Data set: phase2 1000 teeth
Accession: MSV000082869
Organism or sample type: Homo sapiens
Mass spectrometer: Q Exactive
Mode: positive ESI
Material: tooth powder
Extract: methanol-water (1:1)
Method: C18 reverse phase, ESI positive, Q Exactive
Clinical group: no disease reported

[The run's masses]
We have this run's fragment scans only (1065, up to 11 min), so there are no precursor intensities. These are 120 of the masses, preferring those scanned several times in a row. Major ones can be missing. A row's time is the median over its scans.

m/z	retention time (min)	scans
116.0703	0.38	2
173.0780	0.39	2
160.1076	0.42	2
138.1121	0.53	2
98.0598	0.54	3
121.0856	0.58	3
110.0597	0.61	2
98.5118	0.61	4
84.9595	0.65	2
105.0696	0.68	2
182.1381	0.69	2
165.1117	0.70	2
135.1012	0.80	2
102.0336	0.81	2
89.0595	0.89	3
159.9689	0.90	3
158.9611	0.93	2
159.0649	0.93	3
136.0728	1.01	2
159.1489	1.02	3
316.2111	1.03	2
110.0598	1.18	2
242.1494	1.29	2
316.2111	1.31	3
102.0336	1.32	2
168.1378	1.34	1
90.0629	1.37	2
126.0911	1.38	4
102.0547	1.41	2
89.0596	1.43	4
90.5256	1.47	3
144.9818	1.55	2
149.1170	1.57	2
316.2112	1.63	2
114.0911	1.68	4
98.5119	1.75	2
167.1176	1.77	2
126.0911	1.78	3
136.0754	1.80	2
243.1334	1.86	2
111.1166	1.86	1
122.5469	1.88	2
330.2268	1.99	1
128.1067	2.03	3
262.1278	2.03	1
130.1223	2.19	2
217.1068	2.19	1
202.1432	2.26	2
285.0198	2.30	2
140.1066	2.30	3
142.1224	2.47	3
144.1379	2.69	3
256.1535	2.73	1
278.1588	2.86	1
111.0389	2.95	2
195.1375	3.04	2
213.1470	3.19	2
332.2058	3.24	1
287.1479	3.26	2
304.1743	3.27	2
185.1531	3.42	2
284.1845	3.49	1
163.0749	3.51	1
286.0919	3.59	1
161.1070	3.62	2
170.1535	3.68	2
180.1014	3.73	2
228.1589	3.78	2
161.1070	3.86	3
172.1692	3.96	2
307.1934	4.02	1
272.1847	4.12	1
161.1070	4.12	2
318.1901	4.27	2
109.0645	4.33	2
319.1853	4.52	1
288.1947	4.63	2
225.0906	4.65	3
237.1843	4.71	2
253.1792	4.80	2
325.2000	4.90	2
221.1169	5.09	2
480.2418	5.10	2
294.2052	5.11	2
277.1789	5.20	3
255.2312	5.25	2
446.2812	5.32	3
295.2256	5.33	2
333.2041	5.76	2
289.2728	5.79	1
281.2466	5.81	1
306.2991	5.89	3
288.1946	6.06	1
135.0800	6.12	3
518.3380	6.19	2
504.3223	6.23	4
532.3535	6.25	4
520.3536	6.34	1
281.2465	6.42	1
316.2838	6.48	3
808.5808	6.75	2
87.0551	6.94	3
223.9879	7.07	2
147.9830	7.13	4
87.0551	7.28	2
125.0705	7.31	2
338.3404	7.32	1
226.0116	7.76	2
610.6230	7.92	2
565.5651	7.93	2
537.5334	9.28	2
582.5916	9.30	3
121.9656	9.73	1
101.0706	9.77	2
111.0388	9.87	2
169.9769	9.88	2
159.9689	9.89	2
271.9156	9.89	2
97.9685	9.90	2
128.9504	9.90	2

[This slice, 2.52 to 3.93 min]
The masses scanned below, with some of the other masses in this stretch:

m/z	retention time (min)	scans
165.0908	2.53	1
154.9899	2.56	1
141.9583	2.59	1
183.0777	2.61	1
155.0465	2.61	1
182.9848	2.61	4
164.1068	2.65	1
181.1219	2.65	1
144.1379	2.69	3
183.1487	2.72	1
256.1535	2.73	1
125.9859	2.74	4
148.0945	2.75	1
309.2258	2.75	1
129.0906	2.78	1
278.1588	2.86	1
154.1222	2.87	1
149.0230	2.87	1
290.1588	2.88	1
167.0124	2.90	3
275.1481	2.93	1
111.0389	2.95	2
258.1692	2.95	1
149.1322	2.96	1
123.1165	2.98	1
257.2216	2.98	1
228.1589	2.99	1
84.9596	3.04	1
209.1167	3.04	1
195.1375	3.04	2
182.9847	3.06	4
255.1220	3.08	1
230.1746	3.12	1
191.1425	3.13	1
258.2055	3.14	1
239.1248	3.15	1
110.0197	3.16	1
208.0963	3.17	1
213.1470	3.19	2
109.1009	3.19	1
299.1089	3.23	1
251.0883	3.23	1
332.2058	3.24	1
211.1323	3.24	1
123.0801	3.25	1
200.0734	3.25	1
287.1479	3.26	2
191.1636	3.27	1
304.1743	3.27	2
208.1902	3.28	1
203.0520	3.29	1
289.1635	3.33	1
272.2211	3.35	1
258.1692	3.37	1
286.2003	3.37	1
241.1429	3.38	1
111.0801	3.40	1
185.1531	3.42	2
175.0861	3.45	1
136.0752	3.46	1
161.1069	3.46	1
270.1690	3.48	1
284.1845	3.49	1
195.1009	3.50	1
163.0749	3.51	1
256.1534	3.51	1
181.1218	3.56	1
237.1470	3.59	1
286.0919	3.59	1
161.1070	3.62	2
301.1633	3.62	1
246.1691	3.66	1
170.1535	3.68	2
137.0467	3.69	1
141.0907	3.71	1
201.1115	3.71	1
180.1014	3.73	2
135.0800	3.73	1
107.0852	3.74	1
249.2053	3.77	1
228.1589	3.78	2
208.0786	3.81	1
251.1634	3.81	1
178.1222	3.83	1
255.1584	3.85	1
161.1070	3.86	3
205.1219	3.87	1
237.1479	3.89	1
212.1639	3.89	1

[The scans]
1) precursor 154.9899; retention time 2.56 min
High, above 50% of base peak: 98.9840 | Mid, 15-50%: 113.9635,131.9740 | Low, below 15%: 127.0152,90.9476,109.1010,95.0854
Reads as inorganic or metal-containing ion.

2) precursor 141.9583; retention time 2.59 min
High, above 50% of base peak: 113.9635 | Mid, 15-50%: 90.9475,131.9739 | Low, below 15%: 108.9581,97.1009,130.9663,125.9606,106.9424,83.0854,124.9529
Reads as inorganic or metal-containing ion.

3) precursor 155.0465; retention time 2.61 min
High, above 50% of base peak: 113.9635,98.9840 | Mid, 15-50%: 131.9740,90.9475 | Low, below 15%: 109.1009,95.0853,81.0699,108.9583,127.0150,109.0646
Best ion formula, uncertain: C4H12O4P+. Possibly formed in the source. Some main peaks are unassigned, so the spectrum may be mixed.

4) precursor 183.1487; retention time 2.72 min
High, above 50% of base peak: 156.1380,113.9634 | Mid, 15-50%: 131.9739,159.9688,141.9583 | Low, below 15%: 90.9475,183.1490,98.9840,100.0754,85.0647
Ion formula C10H19N2O+; adduct and structure open. A better scan would help confirm this. Some main peaks are unassigned, so the spectrum may be mixed.

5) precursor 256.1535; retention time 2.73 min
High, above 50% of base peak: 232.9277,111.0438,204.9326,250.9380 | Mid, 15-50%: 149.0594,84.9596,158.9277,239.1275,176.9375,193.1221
Best ion formula, uncertain: C13H22NO4+. A better scan would help confirm this. Some main peaks are unassigned, so the spectrum may be mixed.

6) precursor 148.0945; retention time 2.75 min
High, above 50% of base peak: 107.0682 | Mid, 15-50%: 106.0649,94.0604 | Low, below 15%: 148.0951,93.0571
Ion formula C9H11N2+; adduct and structure open. What was isolated is the M+1 isotope of that ion.

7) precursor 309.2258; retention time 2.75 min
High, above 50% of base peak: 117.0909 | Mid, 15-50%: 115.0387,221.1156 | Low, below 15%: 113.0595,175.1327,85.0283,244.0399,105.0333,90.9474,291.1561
C15H33O6+; most likely C15H32O6 as [M+H]+. No structure assigned. A better scan would help confirm this.
Annotated peaks:
- m/z 85.0283 C4H5O2+
- m/z 105.0333 C7H5O+
- m/z 113.0595 C6H9O2+
- m/z 115.0387 C5H7O3+
- m/z 117.0909 C6H13O2+
- m/z 175.1327 C9H19O3+
Possible structures for C15H32O6 [M+H]+ (probability):
- 16% PPG (5), CC(O)COC(C)COC(C)COC(C)COC(C)CO
- 8% OCCCOCCCOCCCOCCCOCCCO
- 6% CC(O)COCC(C)OC(C)COCC(C)OC(C)CO
- 4% CC(O)COC(C)COCC(C)OCC(C)OCC(C)O
- 3% CC(O)COCC(C)OCC(C)OCC(C)OCC(C)O (in silico)
- 63% other

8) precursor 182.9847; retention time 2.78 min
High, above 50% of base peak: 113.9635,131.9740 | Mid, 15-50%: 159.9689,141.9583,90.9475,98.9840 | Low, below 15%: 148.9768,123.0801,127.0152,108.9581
Reads as inorganic or metal-containing ion.

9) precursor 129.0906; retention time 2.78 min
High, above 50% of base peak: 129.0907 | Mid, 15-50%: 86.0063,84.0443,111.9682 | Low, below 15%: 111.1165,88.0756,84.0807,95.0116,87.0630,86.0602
Low-mass fragments fit 88.0756 C4H10NO+, 86.0602 C4H8NO+, 84.0807 C5H10N+, 84.0443 C4H6NO+. Possible markers: 84.0807 (lysine or pipecolate immonium), 84.0443 (glutamate or glutamine fragment).

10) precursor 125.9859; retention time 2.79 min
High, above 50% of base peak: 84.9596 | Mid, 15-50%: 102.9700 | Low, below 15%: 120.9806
Likely calcium adduct ion: CaC3H4NO2+.

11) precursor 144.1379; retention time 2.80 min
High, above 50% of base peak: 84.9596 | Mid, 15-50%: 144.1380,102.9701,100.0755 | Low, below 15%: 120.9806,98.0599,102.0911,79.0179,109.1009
Best ion formula, uncertain: C8H18NO+. A better scan would help confirm this. Some main peaks are unassigned, so the spectrum may be mixed.

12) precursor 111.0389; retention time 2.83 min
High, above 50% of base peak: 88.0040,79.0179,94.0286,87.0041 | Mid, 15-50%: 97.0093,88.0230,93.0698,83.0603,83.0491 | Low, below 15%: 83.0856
No annotation.

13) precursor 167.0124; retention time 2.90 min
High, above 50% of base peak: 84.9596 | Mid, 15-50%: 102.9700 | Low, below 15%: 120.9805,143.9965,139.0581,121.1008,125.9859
Reads as inorganic or metal-containing ion.

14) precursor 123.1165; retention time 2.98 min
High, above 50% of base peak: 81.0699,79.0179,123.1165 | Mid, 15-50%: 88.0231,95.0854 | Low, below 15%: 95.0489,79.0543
Ion formula C9H15+; adduct and structure open.

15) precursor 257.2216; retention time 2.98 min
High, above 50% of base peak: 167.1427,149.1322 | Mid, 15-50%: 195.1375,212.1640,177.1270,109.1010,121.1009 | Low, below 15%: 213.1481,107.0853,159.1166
Best ion formula, uncertain: C14H29N2O2+. This ion alone may not settle the call.
Annotated peaks:
- m/z 107.0853 C8H11+
- m/z 109.1010 C8H13+
- m/z 121.1009 C9H13+
- m/z 149.1322 C11H17+
- m/z 167.1427 C11H19O+
- m/z 212.1640 C12H22NO2+

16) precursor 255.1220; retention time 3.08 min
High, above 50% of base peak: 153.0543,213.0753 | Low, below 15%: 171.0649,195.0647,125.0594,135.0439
C13H19O5+; most likely C13H18O5 as [M+H]+. No structure assigned.
Annotated peaks:
- m/z 153.0543 C8H9O3+
- m/z 171.0649 C8H11O4+
- m/z 195.0647 C10H11O4+
- m/z 213.0753 C10H13O5+

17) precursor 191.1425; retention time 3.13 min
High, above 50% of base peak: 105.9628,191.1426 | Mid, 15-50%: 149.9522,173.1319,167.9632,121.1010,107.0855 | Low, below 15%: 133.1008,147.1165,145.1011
Best ion formula, uncertain: C13H19O+.

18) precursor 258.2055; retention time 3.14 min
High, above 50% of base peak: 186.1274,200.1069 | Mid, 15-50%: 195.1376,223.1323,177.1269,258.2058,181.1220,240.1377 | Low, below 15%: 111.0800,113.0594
Ion formula C14H28NO3+; adduct and structure open. A better scan would help confirm this.

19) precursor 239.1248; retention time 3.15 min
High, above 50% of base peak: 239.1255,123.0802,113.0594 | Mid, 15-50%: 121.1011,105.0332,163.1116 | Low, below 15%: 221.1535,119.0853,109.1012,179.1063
Best ion formula, uncertain: C11H20NaO4+.
Annotated peaks:
- m/z 105.0332 C7H5O+
- m/z 109.1012 C8H13+
- m/z 113.0594 C6H9O2+
- m/z 119.0853 C9H11+
- m/z 121.1011 C9H13+
- m/z 123.0802 C8H11O+
- m/z 163.1116 C11H15O+
- m/z 179.1063 C11H15O2+
- m/z 239.1255 precursor
Possible structures for C11H20O4 [M+Na]+ (probability):
- 25% Dimethyl azelate, COC(=O)CCCCCCCC(=O)OC
- 75% other

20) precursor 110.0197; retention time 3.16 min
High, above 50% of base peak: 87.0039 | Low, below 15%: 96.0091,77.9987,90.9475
Reads as inorganic or metal-containing ion. A better scan would help confirm this.

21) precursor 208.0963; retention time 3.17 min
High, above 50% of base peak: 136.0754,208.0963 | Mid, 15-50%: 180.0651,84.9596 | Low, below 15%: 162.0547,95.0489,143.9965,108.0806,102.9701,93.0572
C11H14NO3+; most likely C11H13NO3 as [M+H]+. No structure assigned.
Annotated peaks:
- m/z 95.0489 C6H7O+
- m/z 108.0806 C7H10N+
- m/z 136.0754 C8H10NO+
- m/z 162.0547 C9H8NO2+
- m/z 180.0651 C9H10NO3+
- m/z 208.0963 precursor
Possible structures for C11H13NO3 [M+H]+ (probability):
- 29% ethyl 4-[formyl(methyl)amino]benzoate, CCOC(=O)c1ccc(N(C)C=O)cc1
- 4% ethyl N-(4-formylphenyl)-N-methylcarbamate, CCOC(=O)N(C)c1ccc(C=O)cc1
- 67% other

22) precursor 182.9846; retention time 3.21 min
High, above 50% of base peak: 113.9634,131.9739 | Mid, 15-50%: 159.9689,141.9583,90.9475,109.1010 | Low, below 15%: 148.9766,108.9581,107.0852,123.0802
Reads as inorganic or metal-containing ion. A better scan would help confirm this.

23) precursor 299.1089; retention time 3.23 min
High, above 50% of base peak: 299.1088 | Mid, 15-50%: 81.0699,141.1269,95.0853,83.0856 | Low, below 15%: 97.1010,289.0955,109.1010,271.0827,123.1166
Best ion formula, uncertain: C12H20NaO7+. This ion alone may not settle the call.
Annotated peaks:
- m/z 81.0699 C6H9+
- m/z 83.0856 C6H11+
- m/z 95.0853 C7H11+
- m/z 97.1010 C7H13+
- m/z 109.1010 C8H13+
- m/z 123.1166 C9H15+
- m/z 141.1269 C9H17O+
- m/z 299.1088 precursor

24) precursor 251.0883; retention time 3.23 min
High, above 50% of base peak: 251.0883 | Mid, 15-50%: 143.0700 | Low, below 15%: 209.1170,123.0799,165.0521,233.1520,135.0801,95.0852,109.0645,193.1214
C11H16NaO5+; most likely C11H16O5 as [M+Na]+. No structure assigned. Likely class: Glycerolipids.
Annotated peaks:
- m/z 95.0852 C7H11+
- m/z 109.0645 C7H9O+
- m/z 123.0799 C8H11O+
- m/z 135.0801 C9H11O+
- m/z 143.0700 C7H11O3+
- m/z 165.0521 C7H10NaO3+
- m/z 251.0883 precursor
Possible structures for C11H16O5 [M+Na]+ (probability):
- 35% C=C(C)C(=O)OCC(O)COC(=O)C(=C)C
- 8% (3-but-2-enoyloxy-2-hydroxypropyl) but-2-enoate, CC=CC(=O)OCC(O)COC(=O)C=CC
- 5% C=C(C)C(=O)OCC(CO)OC(=O)C(=C)C
- 52% other

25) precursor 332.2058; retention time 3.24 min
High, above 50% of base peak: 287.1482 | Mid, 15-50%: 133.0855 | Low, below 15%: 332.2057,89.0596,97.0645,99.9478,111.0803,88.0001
C16H30NO6+; most likely C16H26O6 as [M+NH4]+. No structure assigned. A better scan would help confirm this.
Annotated peaks:
- m/z 89.0596 C4H9O2+
- m/z 97.0645 C6H9O+
- m/z 111.0803 C7H11O+
- m/z 133.0855 C6H13O3+
- m/z 287.1482 C14H23O6+
- m/z 332.2057 precursor

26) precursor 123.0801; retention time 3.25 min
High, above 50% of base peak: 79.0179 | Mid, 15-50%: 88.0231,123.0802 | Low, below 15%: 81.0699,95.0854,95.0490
C8H11O+; most likely C8H10O as [M+H]+. No structure assigned.
Annotated peaks:
- m/z 79.0179 C5H3O+
- m/z 81.0699 C6H9+
- m/z 123.0802 precursor

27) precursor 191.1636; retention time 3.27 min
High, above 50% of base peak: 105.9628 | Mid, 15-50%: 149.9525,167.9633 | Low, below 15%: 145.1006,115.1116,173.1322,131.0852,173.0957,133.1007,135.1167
Ion formula C10H23O3+; adduct and structure open. A better scan would help confirm this. Some main peaks are unassigned, so the spectrum may be mixed.

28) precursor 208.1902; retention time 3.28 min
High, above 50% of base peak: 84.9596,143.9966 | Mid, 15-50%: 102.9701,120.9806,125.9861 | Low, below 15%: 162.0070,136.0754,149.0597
Best ion formula, uncertain: C10H26NO3+. This ion alone may not settle the call. Some main peaks are unassigned, so the spectrum may be mixed.

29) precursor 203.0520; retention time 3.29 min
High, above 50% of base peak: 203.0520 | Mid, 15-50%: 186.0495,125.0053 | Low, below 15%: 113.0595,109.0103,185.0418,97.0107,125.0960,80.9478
Tentatively Diphenylsulfoxide, [O-][S+](c1ccccc1)c1ccccc1 (C12H10OS, [M+H]+).
Annotated peaks:
- m/z 97.0107 C5H5S+
- m/z 109.0103 C6H5S+
- m/z 125.0053 C6H5OS+
- m/z 185.0418 C12H9S+
- m/z 186.0495 C12H10S+•
- m/z 203.0520 precursor
Possible structures for C12H10OS [M+H]+ (probability):
- 65% Diphenylsulfoxide, [O-][S+](c1ccccc1)c1ccccc1
- 35% other

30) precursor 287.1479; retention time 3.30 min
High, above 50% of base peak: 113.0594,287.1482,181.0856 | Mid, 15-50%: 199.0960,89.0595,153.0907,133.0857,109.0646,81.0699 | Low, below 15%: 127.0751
Best ion formula, uncertain: C14H23O6+. The call may need more than this one scan.
Annotated peaks:
- m/z 81.0699 C6H9+
- m/z 89.0595 C4H9O2+
- m/z 109.0646 C7H9O+
- m/z 113.0594 C6H9O2+
- m/z 127.0751 C7H11O2+
- m/z 133.0857 C6H13O3+
- m/z 153.0907 C9H13O2+
- m/z 181.0856 C10H13O3+
- m/z 199.0960 C10H15O4+
- m/z 287.1482 precursor
Possible structures for C14H22O6 [M+H]+ (probability):
- 37% C=C(C)C(=O)OCCOCCOCCOC(=O)C(=C)C
- 63% other

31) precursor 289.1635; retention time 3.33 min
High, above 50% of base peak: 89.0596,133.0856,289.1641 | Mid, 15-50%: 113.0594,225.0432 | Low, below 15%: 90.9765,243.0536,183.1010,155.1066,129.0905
C14H25O6+; most likely C14H24O6 as [M+H]+. No structure assigned. A better scan would help confirm this.
Annotated peaks:
- m/z 89.0596 C4H9O2+
- m/z 113.0594 C6H9O2+
- m/z 129.0905 C7H13O2+
- m/z 133.0856 C6H13O3+
- m/z 155.1066 C9H15O2+
- m/z 183.1010 C10H15O3+
- m/z 289.1641 precursor

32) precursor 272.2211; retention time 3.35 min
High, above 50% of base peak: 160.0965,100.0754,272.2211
C15H30NO3+; most likely C15H29NO3 as [M+H]+. No structure assigned.
Annotated peaks:
- m/z 100.0754 C5H10NO+
- m/z 160.0965 C7H14NO3+
- m/z 272.2211 precursor

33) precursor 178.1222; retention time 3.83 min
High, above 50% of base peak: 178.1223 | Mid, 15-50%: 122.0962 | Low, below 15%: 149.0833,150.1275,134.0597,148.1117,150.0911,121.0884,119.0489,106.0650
C11H15NO, seen as [M+H]+. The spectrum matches 4-(Diethylamino)benzaldehyde, CCN(CC)c1ccc(C=O)cc1 (MSI level 2).
Annotated peaks:
- m/z 106.0650 C7H8N+
- m/z 121.0884 C8H11N+•
- m/z 122.0962 C8H12N+
- m/z 134.0597 C8H8NO+
- m/z 148.1117 C10H14N+
- m/z 149.0833 C9H11NO+•
- m/z 150.0911 C9H12NO+
- m/z 150.1275 C10H16N+
- m/z 178.1223 precursor

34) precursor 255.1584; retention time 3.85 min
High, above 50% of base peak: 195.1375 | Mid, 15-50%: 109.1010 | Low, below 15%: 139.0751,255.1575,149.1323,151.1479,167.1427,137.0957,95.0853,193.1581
Ion formula C14H23O4+; adduct and structure open.
Annotated peaks:
- m/z 95.0853 C7H11+
- m/z 109.1010 C8H13+
- m/z 137.0957 C9H13O+
- m/z 139.0751 C8H11O2+
- m/z 149.1323 C11H17+
- m/z 151.1479 C11H19+
- m/z 167.1427 C11H19O+
- m/z 193.1581 C13H21O+
- m/z 195.1375 C12H19O2+
- m/z 255.1575 precursor

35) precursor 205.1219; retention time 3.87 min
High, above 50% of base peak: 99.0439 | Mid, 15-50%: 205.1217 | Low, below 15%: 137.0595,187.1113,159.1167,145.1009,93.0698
Ion formula C13H17O2+; adduct and structure open.
Annotated peaks:
- m/z 99.0439 C5H7O2+
- m/z 137.0595 C8H9O2+
- m/z 145.1009 C11H13+
- m/z 159.1167 C12H15+
- m/z 187.1113 C13H15O+
- m/z 205.1217 precursor

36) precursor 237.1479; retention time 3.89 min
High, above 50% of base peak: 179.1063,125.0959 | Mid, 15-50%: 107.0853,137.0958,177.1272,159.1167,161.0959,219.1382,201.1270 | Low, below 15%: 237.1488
C14H21O3+; most likely C14H20O3 as [M+H]+. No structure assigned.
Annotated peaks:
- m/z 107.0853 C8H11+
- m/z 125.0959 C8H13O+
- m/z 137.0958 C9H13O+
- m/z 159.1167 C12H15+
- m/z 161.0959 C11H13O+
- m/z 177.1272 C12H17O+
- m/z 179.1063 C11H15O2+
- m/z 201.1270 C14H17O+
- m/z 219.1382 C14H19O2+
- m/z 237.1488 precursor
Possible structures for C14H20O3 [M+H]+ (probability):
- 34% CC(=O)C=C(C)C12OOC(C=C1C)CC2(C)C
- 6% CC(=O)C=C(C)C12OC1(C)C1OC1CC2(C)C
- 4% CC(=O)CCCC(C)=CC1CC(C)=CC(=O)O1
- 56% other

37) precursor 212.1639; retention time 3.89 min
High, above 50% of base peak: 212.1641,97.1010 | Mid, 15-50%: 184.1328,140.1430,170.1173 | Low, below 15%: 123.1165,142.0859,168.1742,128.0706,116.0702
Ion formula C12H22NO2+; adduct and structure open.
Annotated peaks:
- m/z 97.1010 C7H13+
- m/z 116.0702 C5H10NO2+
- m/z 123.1165 C9H15+
- m/z 128.0706 C6H10NO2+
- m/z 140.1430 C9H18N+
- m/z 142.0859 C7H12NO2+
- m/z 168.1742 C11H22N+
- m/z 170.1173 C9H16NO2+
- m/z 184.1328 C10H18NO2+
- m/z 212.1641 precursor

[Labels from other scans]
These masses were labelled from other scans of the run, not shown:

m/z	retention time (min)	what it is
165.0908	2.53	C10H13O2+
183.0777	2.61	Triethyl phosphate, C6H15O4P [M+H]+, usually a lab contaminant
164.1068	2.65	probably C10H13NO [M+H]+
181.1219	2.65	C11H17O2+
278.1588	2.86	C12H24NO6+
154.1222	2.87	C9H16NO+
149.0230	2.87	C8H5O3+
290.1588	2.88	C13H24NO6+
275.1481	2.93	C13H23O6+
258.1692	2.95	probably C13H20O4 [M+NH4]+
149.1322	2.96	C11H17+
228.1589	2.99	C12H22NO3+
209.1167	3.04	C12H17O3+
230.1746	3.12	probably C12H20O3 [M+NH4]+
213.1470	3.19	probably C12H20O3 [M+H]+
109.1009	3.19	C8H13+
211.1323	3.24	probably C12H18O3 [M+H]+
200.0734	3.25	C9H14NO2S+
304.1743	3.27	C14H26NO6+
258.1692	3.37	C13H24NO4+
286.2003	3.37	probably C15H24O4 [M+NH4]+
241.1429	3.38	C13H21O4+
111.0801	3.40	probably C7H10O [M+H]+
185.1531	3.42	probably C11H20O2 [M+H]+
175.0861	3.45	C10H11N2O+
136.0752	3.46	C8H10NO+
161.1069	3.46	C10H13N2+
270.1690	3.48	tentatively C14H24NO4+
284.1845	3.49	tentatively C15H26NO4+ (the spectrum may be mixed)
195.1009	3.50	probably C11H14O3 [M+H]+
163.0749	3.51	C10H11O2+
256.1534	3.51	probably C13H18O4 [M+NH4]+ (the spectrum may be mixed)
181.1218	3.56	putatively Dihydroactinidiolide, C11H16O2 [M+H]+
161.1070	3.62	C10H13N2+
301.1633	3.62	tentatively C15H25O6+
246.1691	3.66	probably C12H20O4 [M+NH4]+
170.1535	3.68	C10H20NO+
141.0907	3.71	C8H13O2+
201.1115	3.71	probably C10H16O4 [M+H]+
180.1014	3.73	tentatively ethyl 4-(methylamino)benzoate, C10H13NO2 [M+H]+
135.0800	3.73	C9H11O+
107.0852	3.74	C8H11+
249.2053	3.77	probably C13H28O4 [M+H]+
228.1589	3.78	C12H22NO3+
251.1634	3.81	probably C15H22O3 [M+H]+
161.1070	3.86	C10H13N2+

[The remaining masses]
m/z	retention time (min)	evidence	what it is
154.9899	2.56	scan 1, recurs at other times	probably an inorganic or metal-containing ion (perhaps background, or a peak's tail)
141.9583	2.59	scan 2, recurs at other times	probably an inorganic or metal-containing ion (perhaps background, or a peak's tail)
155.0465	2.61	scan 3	tentatively C4H12O4P+ (the spectrum may be mixed)
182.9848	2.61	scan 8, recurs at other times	probably an inorganic or metal-containing ion (perhaps background, or a peak's tail)
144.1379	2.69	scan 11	tentatively C8H18NO+ (the spectrum may be mixed)
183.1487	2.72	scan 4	probably C10H19N2O+ (the spectrum may be mixed)
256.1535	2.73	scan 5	tentatively C13H22NO4+ (the spectrum may be mixed)
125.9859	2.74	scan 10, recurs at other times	probably a calcium adduct ion (perhaps background, or a peak's tail)
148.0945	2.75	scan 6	perhaps an isotope peak of C9H11N2+
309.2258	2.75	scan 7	probably C15H32O6 [M+H]+
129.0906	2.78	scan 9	no label
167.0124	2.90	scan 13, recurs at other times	probably an inorganic or metal-containing ion (perhaps background, or a peak's tail)
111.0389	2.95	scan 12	no label
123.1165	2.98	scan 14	probably C9H15+
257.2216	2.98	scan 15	tentatively C14H29N2O2+
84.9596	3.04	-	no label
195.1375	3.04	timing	probably [M+H-H2O]+ of the molecule that gives 230.1746 (C12H20O3)
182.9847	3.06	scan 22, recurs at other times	probably an inorganic or metal-containing ion (perhaps background, or a peak's tail)
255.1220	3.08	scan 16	probably C13H18O5 [M+H]+
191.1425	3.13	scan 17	tentatively C13H19O+
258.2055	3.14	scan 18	probably C14H28NO3+
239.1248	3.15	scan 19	tentatively C11H20NaO4+
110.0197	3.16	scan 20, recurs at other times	probably an inorganic or metal-containing ion (perhaps background, or a peak's tail)
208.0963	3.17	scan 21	probably C11H13NO3 [M+H]+
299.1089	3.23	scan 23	tentatively C12H20NaO7+
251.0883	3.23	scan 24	probably C11H16O5 [M+Na]+
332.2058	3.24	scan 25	probably C16H26O6 [M+NH4]+
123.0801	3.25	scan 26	probably C8H10O [M+H]+
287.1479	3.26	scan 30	tentatively C14H23O6+
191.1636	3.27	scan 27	probably C10H23O3+ (the spectrum may be mixed)
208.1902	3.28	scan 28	tentatively C10H26NO3+ (the spectrum may be mixed)
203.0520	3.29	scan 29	tentatively Diphenylsulfoxide, C12H10OS [M+H]+, usually a lab contaminant
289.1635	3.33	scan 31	probably C14H24O6 [M+H]+
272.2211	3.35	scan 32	probably C15H29NO3 [M+H]+
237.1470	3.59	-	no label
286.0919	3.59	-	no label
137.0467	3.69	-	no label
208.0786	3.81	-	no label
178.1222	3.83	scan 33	putatively 4-(Diethylamino)benzaldehyde, C11H15NO [M+H]+
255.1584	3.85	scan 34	C14H23O4+
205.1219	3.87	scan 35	C13H17O2+
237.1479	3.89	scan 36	probably C14H20O3 [M+H]+
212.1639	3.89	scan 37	C12H22NO2+

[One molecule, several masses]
- At 3.12 min, 2 masses probably come from one molecule, C12H20O3: 230.1746 [M+NH4]+ and 195.1375 [M+H-H2O]+.